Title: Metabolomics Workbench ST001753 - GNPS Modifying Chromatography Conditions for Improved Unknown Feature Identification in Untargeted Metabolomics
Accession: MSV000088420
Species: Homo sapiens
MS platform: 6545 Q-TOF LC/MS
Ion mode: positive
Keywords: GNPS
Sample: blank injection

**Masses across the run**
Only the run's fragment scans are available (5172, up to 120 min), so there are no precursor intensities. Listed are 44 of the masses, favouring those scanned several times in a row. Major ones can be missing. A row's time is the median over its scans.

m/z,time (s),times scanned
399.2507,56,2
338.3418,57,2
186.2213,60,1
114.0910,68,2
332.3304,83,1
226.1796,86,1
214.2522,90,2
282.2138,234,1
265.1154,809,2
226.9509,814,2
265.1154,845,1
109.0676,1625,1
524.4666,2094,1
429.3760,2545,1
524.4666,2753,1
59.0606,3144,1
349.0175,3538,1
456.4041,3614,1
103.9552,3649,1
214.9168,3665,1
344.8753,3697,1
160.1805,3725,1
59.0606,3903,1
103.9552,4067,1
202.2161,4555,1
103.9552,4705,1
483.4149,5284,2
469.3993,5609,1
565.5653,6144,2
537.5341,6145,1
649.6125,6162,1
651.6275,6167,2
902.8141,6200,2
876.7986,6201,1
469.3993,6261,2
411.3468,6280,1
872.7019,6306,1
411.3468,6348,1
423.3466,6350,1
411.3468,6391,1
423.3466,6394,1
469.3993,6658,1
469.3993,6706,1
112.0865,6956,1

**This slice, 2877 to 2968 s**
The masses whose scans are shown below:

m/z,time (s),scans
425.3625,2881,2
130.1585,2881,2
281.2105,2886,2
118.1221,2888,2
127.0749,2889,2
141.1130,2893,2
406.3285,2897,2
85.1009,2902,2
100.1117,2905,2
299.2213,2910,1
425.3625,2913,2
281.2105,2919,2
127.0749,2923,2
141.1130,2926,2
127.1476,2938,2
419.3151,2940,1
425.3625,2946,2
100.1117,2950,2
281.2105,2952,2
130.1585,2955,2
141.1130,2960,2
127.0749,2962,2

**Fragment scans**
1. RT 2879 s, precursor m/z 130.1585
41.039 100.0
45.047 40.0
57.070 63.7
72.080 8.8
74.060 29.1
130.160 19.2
Composition C8H20N+; not identified further.
Fragment ions: 41.039: C3H5+; 57.070: C4H9+ loss of C4H11N; 72.080: C4H10N+ loss of C4H10; 130.160: C8H20N+ precursor

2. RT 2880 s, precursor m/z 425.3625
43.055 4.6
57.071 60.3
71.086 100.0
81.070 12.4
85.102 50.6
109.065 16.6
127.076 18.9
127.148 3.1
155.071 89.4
Level 2: DINCH | C26H48O4 | [M+H]+ | CC(C)CCCCCCOC(=O)C1CCCCC1C(=O)OCCCCCCC(C)C Stereochemistry is not determined.
Fragment ions: 57.071: C4H9+ (*CC(C)C); 71.086: C5H11+ (*CCC(C)C); 81.070: C6H9+; 85.102: C6H13+ (*CCCC(C)C); 109.065: C7H9O+; 127.076: C7H11O2+; 127.148: C9H19+ (*CCCCCCC(C)C); 155.071: C8H11O3+

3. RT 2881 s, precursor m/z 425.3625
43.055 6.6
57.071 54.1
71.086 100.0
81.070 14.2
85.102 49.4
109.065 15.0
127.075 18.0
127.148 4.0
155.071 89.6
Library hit: DINCH; C26H48O4; [M+H]+; C(=O)(OCCCCCCC(C)C)C1CCCCC1C(=O)OCCCCCCC(C)C.
Fragment ions: 57.071: C4H9+ (*CC(C)C); 71.086: C5H11+ (*CCC(C)C); 81.070: C6H9+; 85.102: C6H13+ (*CCCC(C)C); 109.065: C7H9O+; 127.075: C7H11O2+; 127.148: C9H19+ (*CCCCCCC(C)C); 155.071: C8H11O3+

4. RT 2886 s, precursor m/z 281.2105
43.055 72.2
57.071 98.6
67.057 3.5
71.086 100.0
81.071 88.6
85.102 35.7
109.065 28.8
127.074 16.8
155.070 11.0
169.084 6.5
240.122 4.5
Composition C17H29O3+; not identified further.
Fragment ions: 43.055: C3H7+; 57.071: C4H9+; 71.086: C5H11+; 81.071: C6H9+; 109.065: C7H9O+; 127.074: C7H11O2+; 155.070: C8H11O3+

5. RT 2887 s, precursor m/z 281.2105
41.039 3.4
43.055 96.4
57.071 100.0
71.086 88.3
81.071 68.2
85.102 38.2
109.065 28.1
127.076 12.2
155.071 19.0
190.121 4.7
Composition C17H29O3+; not identified further.
Fragment ions: 43.055: C3H7+; 57.071: C4H9+; 71.086: C5H11+; 81.071: C6H9+; 85.102: C6H13+; 109.065: C7H9O+; 127.076: C7H11O2+; 155.071: C8H11O3+

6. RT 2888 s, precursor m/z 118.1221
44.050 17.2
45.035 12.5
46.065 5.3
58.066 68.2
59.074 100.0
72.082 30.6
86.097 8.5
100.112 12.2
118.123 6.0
[M+H]+ of C6H15NO, probably N,N-Diethylethanolamine, CCN(CC)CCO.
Fragment ions: 44.050: C2H6N+ loss of C4H10O; 45.035: C2H5O+ loss of C4H11N; 46.065: C2H8N+ loss of C4H8O; 58.066: C3H8N+ loss of C3H8O; 72.082: C4H10N+ loss of C2H6O; 86.097: C5H12N+ loss of CH4O; 100.112: C6H14N+ loss of H2O; 118.123: C6H16NO+ precursor
Ranked candidates for C6H15NO [M+H]+: N,N-Diethylethanolamine, CCN(CC)CCO (80%); other (20%)

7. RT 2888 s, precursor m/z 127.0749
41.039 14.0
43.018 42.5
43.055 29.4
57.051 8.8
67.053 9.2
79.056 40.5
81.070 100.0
C7H11O2+; most likely C7H10O2 as [M+H]+. No structure assigned.
Fragment ions: 41.039: C3H5+ loss of C4H6O2; 43.018: C2H3O+ loss of C5H8O; 43.055: C3H7+ loss of C4H4O2; 67.053: C5H7+ loss of C2H4O2; 81.070: C6H9+ loss of CH2O2

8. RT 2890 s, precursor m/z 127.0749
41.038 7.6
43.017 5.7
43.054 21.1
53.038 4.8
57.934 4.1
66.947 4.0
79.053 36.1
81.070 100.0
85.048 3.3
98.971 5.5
Composition C7H11O2+; not identified further.
Fragment ions: 41.038: C3H5+ loss of C4H6O2; 43.017: C2H3O+ loss of C5H8O; 43.054: C3H7+ loss of C4H4O2; 53.038: C4H5+ loss of C3H6O2; 79.053: C6H7+ loss of CH4O2; 81.070: C6H9+ loss of CH2O2

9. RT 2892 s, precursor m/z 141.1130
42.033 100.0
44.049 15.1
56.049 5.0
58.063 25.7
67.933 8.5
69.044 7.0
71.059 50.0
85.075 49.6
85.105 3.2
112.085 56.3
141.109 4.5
[M+H]+ of Methenamine (C6H12N4); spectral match. C1N2CN3CN1CN(C2)C3.
Fragment ions: 42.033: C2H4N+ loss of C4H9N3; 44.049: C2H6N+ loss of C4H7N3; 69.044: C3H5N2+ loss of C3H8N2; 71.059: C3H7N2+ loss of C3H6N2; 85.075: C4H9N2+ loss of C2H4N2

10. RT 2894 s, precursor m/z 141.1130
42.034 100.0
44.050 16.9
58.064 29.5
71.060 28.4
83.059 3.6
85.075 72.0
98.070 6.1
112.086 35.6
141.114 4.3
Putatively Methenamine (C6H12N4, [M+H]+): C1N2CN3CN1CN(C2)C3 No standard was run, so an isomer is possible.
Fragment ions: 42.034: C2H4N+ loss of C4H9N3; 44.050: C2H6N+ loss of C4H7N3; 58.064: C3H8N+ loss of C3H5N3; 71.060: C3H7N2+ loss of C3H6N2; 85.075: C4H9N2+ loss of C2H4N2; 141.114: C6H13N4+ precursor

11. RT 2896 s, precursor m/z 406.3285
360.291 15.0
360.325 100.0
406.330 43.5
Precursor loses CH2O2 to 360.325. Formula candidates: C25H44NO3+ 0.51. The first would be C25H43NO3 as [M+H]+. Under C25H44NO3+: peaks explained: 360.325 C24H42NO+, 360.291 C23H38NO2+. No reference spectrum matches.

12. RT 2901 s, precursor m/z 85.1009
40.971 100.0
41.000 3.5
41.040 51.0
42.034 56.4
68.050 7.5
Composition C6H13+; not identified further. A better scan would help confirm this. Some main peaks are unassigned, so the spectrum may be mixed.

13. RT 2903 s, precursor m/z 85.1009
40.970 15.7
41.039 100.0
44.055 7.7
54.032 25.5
Composition C6H13+; not identified further.
Fragment ions: 41.039: C3H5+ loss of C3H8

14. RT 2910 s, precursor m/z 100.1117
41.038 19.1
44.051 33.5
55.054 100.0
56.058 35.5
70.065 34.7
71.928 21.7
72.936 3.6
C6H14N+; most likely C6H13N as [M+H]+. No structure assigned.
Fragment ions: 41.038: C3H5+ loss of C3H9N; 55.054: C4H7+ loss of C2H7N; 70.065: C4H8N+ loss of C2H6
Ranked candidates for C6H13N [M+H]+: Hexamethyleneimine, C1CCCNCC1 (9%); CC1CCCCN1 (7%); 3-methylpiperidine, CC1CCCNC1 (4%); Cyclohexylamine, NC1CCCCC1 (4%); 4-Methylpiperidine, CC1CCNCC1 (3%); other (73%)

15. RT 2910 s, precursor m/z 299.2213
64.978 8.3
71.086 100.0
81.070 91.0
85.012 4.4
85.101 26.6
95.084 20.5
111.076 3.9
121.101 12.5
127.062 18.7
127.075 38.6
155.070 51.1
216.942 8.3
C17H31O4+; most likely C17H30O4 as [M+H]+. No structure assigned.
Fragment ions: 71.086: C5H11+; 81.070: C6H9+; 85.101: C6H13+; 121.101: C9H13+; 127.075: C7H11O2+; 155.070: C8H11O3+
Ranked candidates for C17H30O4 [M+H]+: 2-(7-methyloctoxycarbonyl)cyclohexane-1-carboxylic acid, CC(C)CCCCCCOC(=O)C1CCCCC1C(=O)O (in silico) (7%); Mono-isononyl-cyclohexane-1,2-dicarboxylate, CCCCC(C)CCCOC(=O)C1CCCCC1C(=O)O (5%); other (88%)

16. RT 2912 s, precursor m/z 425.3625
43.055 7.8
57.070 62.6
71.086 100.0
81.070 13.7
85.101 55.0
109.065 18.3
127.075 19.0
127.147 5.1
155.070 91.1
[M+H]+, C26H48O4, C(C)(C)CCCCCCOC(=O)C1CCCCC1C(=O)OCCCCCCC(C)C, DINCH [level 2].
Fragment ions: 57.070: C4H9+ (*CC(C)C); 71.086: C5H11+ (*CCC(C)C); 81.070: C6H9+; 85.101: C6H13+ (*CCCC(C)C); 109.065: C7H9O+; 127.075: C7H11O2+; 127.147: C9H19+ (*CCCCCCC(C)C); 155.070: C8H11O3+

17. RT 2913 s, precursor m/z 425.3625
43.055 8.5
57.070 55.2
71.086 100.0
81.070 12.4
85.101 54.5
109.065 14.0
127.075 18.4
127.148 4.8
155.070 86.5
[M+H]+, C26H48O4, CC(C)CCCCCCOC(=O)C1CCCCC1C(=O)OCCCCCCC(C)C, DINCH [level 2].
Fragment ions: 57.070: C4H9+ (*CC(C)C); 71.086: C5H11+ (*CCC(C)C); 81.070: C6H9+; 85.101: C6H13+ (*CCCC(C)C); 109.065: C7H9O+; 127.075: C7H11O2+; 127.148: C9H19+ (*CCCCCCC(C)C); 155.070: C8H11O3+

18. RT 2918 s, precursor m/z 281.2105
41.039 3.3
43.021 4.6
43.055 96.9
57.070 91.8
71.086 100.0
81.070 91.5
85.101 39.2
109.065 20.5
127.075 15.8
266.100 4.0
Composition C17H29O3+; not identified further.
Fragment ions: 43.055: C3H7+; 57.070: C4H9+; 71.086: C5H11+; 81.070: C6H9+; 85.101: C6H13+; 109.065: C7H9O+; 127.075: C7H11O2+

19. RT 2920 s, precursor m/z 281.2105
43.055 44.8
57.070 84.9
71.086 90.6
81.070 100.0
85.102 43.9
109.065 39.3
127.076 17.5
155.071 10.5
Composition C17H29O3+; not identified further.
Fragment ions: 43.055: C3H7+; 57.070: C4H9+; 71.086: C5H11+; 81.070: C6H9+; 85.102: C6H13+; 109.065: C7H9O+; 127.076: C7H11O2+; 155.071: C8H11O3+

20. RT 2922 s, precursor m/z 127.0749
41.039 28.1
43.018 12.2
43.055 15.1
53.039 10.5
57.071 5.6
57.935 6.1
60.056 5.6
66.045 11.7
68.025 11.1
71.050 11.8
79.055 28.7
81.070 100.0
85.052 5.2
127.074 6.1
Composition C7H11O2+; not identified further.
Fragment ions: 41.039: C3H5+ loss of C4H6O2; 43.018: C2H3O+ loss of C5H8O; 43.055: C3H7+ loss of C4H4O2; 53.039: C4H5+ loss of C3H6O2; 57.071: C4H9+ loss of C3H2O2; 71.050: C4H7O+ loss of C3H4O; 79.055: C6H7+ loss of CH4O2; 81.070: C6H9+ loss of CH2O2

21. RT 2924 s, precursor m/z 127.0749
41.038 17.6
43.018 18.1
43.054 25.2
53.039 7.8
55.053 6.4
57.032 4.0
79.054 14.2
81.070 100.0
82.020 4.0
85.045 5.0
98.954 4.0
Composition C7H11O2+; not identified further.
Fragment ions: 41.038: C3H5+ loss of C4H6O2; 43.018: C2H3O+ loss of C5H8O; 43.054: C3H7+ loss of C4H4O2; 53.039: C4H5+ loss of C3H6O2; 55.053: C4H7+ loss of C3H4O2; 79.054: C6H7+ loss of CH4O2; 81.070: C6H9+ loss of CH2O2

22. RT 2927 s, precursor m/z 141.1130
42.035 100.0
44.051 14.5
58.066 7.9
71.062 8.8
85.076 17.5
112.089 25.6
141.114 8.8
Neutral formula C6H12N4 ([M+H]+); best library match Methenamine, SMILES C1N2CN3CN1CN(C2)C3. Stereochemistry is not determined.
Fragment ions: 42.035: C2H4N+ loss of C4H9N3; 44.051: C2H6N+ loss of C4H7N3; 58.066: C3H8N+ loss of C3H5N3; 71.062: C3H7N2+ loss of C3H6N2; 85.076: C4H9N2+ loss of C2H4N2; 141.114: C6H13N4+ precursor

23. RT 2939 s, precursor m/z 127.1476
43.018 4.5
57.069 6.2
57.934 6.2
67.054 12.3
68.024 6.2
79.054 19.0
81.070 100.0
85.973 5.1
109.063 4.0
Composition C9H19+; not identified further. Some main peaks are unassigned, so the spectrum may be mixed.

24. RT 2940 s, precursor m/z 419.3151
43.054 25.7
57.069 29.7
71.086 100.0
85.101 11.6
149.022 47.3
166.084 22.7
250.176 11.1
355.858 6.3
Tentatively Diisononyl phthalate, CC(C)CCCCCCOC(=O)c1ccccc1C(=O)OCCCCCCC(C)C or a related isomer (C26H42O4, [M+H]+).
Fragment ions: 43.054: C3H7+; 57.069: C4H9+; 71.086: C5H11+; 85.101: C6H13+; 149.022: C8H5O3+

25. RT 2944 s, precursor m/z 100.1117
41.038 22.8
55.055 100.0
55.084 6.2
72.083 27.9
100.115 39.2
Composition C6H14N+; not identified further.
Fragment ions: 41.038: C3H5+ loss of C3H9N; 55.055: C4H7+ loss of C2H7N

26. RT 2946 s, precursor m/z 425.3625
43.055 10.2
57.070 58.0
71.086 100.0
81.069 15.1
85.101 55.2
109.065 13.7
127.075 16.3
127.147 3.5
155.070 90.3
C26H48O4, seen as [M+H]+. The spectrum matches DINCH, CC(C)CCCCCCOC(=O)C1CCCCC1C(=O)OCCCCCCC(C)C (MSI level 2).
Fragment ions: 57.070: C4H9+ (*CC(C)C); 71.086: C5H11+ (*CCC(C)C); 81.069: C6H9+; 85.101: C6H13+ (*CCCC(C)C); 109.065: C7H9O+; 127.075: C7H11O2+; 127.147: C9H19+ (*CCCCCCC(C)C); 155.070: C8H11O3+

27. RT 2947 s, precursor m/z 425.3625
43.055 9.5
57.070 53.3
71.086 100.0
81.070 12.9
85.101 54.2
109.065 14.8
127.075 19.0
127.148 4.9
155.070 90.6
Neutral formula C26H48O4 ([M+H]+); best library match DINCH, SMILES CC(C)CCCCCCOC(=O)C1CCCCC1C(=O)OCCCCCCC(C)C.
Fragment ions: 57.070: C4H9+ (*CC(C)C); 71.086: C5H11+ (*CCC(C)C); 81.070: C6H9+; 85.101: C6H13+ (*CCCC(C)C); 109.065: C7H9O+; 127.075: C7H11O2+; 127.148: C9H19+ (*CCCCCCC(C)C); 155.070: C8H11O3+

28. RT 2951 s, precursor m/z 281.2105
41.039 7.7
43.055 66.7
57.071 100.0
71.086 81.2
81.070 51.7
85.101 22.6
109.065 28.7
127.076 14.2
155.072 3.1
Composition C17H29O3+; not identified further.
Fragment ions: 41.039: C3H5+; 43.055: C3H7+; 57.071: C4H9+; 71.086: C5H11+; 81.070: C6H9+; 85.101: C6H13+; 109.065: C7H9O+; 127.076: C7H11O2+

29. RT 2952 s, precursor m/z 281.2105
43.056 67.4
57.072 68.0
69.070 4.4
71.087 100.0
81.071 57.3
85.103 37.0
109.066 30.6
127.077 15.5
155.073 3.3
Small ions: 81.071 C6H9+, 71.087 C5H11+. Formula: undetermined. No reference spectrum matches.

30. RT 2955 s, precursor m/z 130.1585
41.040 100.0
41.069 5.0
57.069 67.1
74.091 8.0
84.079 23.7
Composition C8H20N+; not identified further. Likely class: Organonitrogen compounds.
Fragment ions: 41.040: C3H5+; 57.069: C4H9+ loss of C4H11N

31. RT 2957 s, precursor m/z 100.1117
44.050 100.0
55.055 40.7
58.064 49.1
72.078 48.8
C6H14N+; most likely C6H13N as [M+H]+. No structure assigned. Likely class: Organonitrogen compounds.
Fragment ions: 44.050: C2H6N+ loss of C4H8; 55.055: C4H7+ loss of C2H7N; 58.064: C3H8N+ loss of C3H6
Ranked candidates for C6H13N [M+H]+: N-ethylpyrrolidine, CCN1CCCC1 (26%); N,N,2-trimethylcyclopropan-1-amine, CC1CC1N(C)C (15%); 3-ethyl-2,2-dimethylaziridine, CCC1NC1(C)C (9%); N,1,2-trimethylcyclopropan-1-amine, CNC1(C)CC1C (6%); other (44%)

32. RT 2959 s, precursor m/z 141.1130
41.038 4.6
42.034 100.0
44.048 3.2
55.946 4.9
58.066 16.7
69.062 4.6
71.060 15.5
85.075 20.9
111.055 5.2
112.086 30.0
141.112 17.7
[M+H]+ of Methenamine (C6H12N4); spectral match. C1N2CN3CN1CN(C2)C3 A positional isomer or stereoisomer could give the same spectrum.
Fragment ions: 42.034: C2H4N+ loss of C4H9N3; 44.048: C2H6N+ loss of C4H7N3; 58.066: C3H8N+ loss of C3H5N3; 71.060: C3H7N2+ loss of C3H6N2; 85.075: C4H9N2+ loss of C2H4N2; 141.112: C6H13N4+ precursor

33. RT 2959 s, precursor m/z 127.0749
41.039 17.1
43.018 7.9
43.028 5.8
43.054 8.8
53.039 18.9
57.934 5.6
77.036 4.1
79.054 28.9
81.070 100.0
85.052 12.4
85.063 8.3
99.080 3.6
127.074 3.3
C7H11O2+; most likely C7H10O2 as [M+H]+. No structure assigned.
Fragment ions: 41.039: C3H5+ loss of C4H6O2; 43.018: C2H3O+ loss of C5H8O; 43.054: C3H7+ loss of C4H4O2; 53.039: C4H5+ loss of C3H6O2; 79.054: C6H7+ loss of CH4O2; 81.070: C6H9+ loss of CH2O2; 127.074: C7H11O2+ precursor

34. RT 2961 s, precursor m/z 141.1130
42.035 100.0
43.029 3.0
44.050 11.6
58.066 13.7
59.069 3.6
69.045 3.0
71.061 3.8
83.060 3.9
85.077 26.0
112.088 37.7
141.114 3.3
Methenamine, C6H12N4, [M+H]+, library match (level 2). SMILES C1N2CN3CN(C2)CN1C3.
Fragment ions: 42.035: C2H4N+ loss of C4H9N3; 44.050: C2H6N+ loss of C4H7N3; 58.066: C3H8N+ loss of C3H5N3; 69.045: C3H5N2+ loss of C3H8N2; 71.061: C3H7N2+ loss of C3H6N2; 83.060: C4H7N2+ loss of C2H6N2; 85.077: C4H9N2+ loss of C2H4N2; 112.088: C5H10N3+ loss of CH3N; 141.114: C6H13N4+ precursor

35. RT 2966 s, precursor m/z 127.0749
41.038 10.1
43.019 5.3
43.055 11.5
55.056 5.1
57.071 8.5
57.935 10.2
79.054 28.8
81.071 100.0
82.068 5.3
C7H11O2+; most likely C7H10O2 as [M+H]+. No structure assigned.
Fragment ions: 41.038: C3H5+ loss of C4H6O2; 43.055: C3H7+ loss of C4H4O2; 57.071: C4H9+ loss of C3H2O2; 79.054: C6H7+ loss of CH4O2; 81.071: C6H9+ loss of CH2O2

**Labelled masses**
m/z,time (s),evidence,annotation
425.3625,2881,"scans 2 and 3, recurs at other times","putatively DINCH, C26H48O4 [M+H]+, usually a lab contaminant (perhaps background, or a peak's tail)"
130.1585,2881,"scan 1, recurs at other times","C8H20N+ (perhaps background, or a peak's tail)"
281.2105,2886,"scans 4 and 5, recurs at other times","C17H29O3+ (perhaps background, or a peak's tail)"
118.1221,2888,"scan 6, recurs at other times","likely N,N-Diethylethanolamine, C6H15NO [M+H]+, usually a lab contaminant (perhaps background, or a peak's tail)"
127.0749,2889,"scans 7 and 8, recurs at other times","probably C7H10O2 [M+H]+ (perhaps background, or a peak's tail)"
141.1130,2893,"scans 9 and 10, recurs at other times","putatively Methenamine, C6H12N4 [M+H]+, usually a lab contaminant (perhaps background, or a peak's tail)"
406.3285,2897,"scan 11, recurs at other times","no label (perhaps background, or a peak's tail)"
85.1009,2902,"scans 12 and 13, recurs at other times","probably C6H13+ (the spectrum may be mixed) (perhaps background, or a peak's tail)"
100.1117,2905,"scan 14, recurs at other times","probably C6H13N [M+H]+ (perhaps background, or a peak's tail)"
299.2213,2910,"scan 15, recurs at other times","probably C17H30O4 [M+H]+ (perhaps background, or a peak's tail)"
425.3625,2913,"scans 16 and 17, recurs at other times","putatively DINCH, C26H48O4 [M+H]+, usually a lab contaminant (perhaps background, or a peak's tail)"
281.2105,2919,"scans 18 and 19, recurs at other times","C17H29O3+ (perhaps background, or a peak's tail)"
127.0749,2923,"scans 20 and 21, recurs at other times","C7H11O2+ (perhaps background, or a peak's tail)"
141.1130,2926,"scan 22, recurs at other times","putatively Methenamine, C6H12N4 [M+H]+, usually a lab contaminant (perhaps background, or a peak's tail)"
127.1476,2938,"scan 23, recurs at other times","probably C9H19+ (the spectrum may be mixed) (perhaps background, or a peak's tail)"
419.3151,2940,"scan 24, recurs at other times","tentatively Diisononyl phthalate or an isomer, C26H42O4 [M+H]+, usually a lab contaminant (perhaps background, or a peak's tail)"
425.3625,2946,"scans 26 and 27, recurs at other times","putatively DINCH, C26H48O4 [M+H]+, usually a lab contaminant (perhaps background, or a peak's tail)"
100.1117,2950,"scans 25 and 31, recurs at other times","probably C6H13N [M+H]+ (perhaps background, or a peak's tail)"
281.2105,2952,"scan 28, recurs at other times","C17H29O3+ (perhaps background, or a peak's tail)"
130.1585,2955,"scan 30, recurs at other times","C8H20N+ (perhaps background, or a peak's tail)"
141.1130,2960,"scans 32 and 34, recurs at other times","putatively Methenamine, C6H12N4 [M+H]+, usually a lab contaminant (perhaps background, or a peak's tail)"
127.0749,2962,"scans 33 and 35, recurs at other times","probably C7H10O2 [M+H]+ (perhaps background, or a peak's tail)"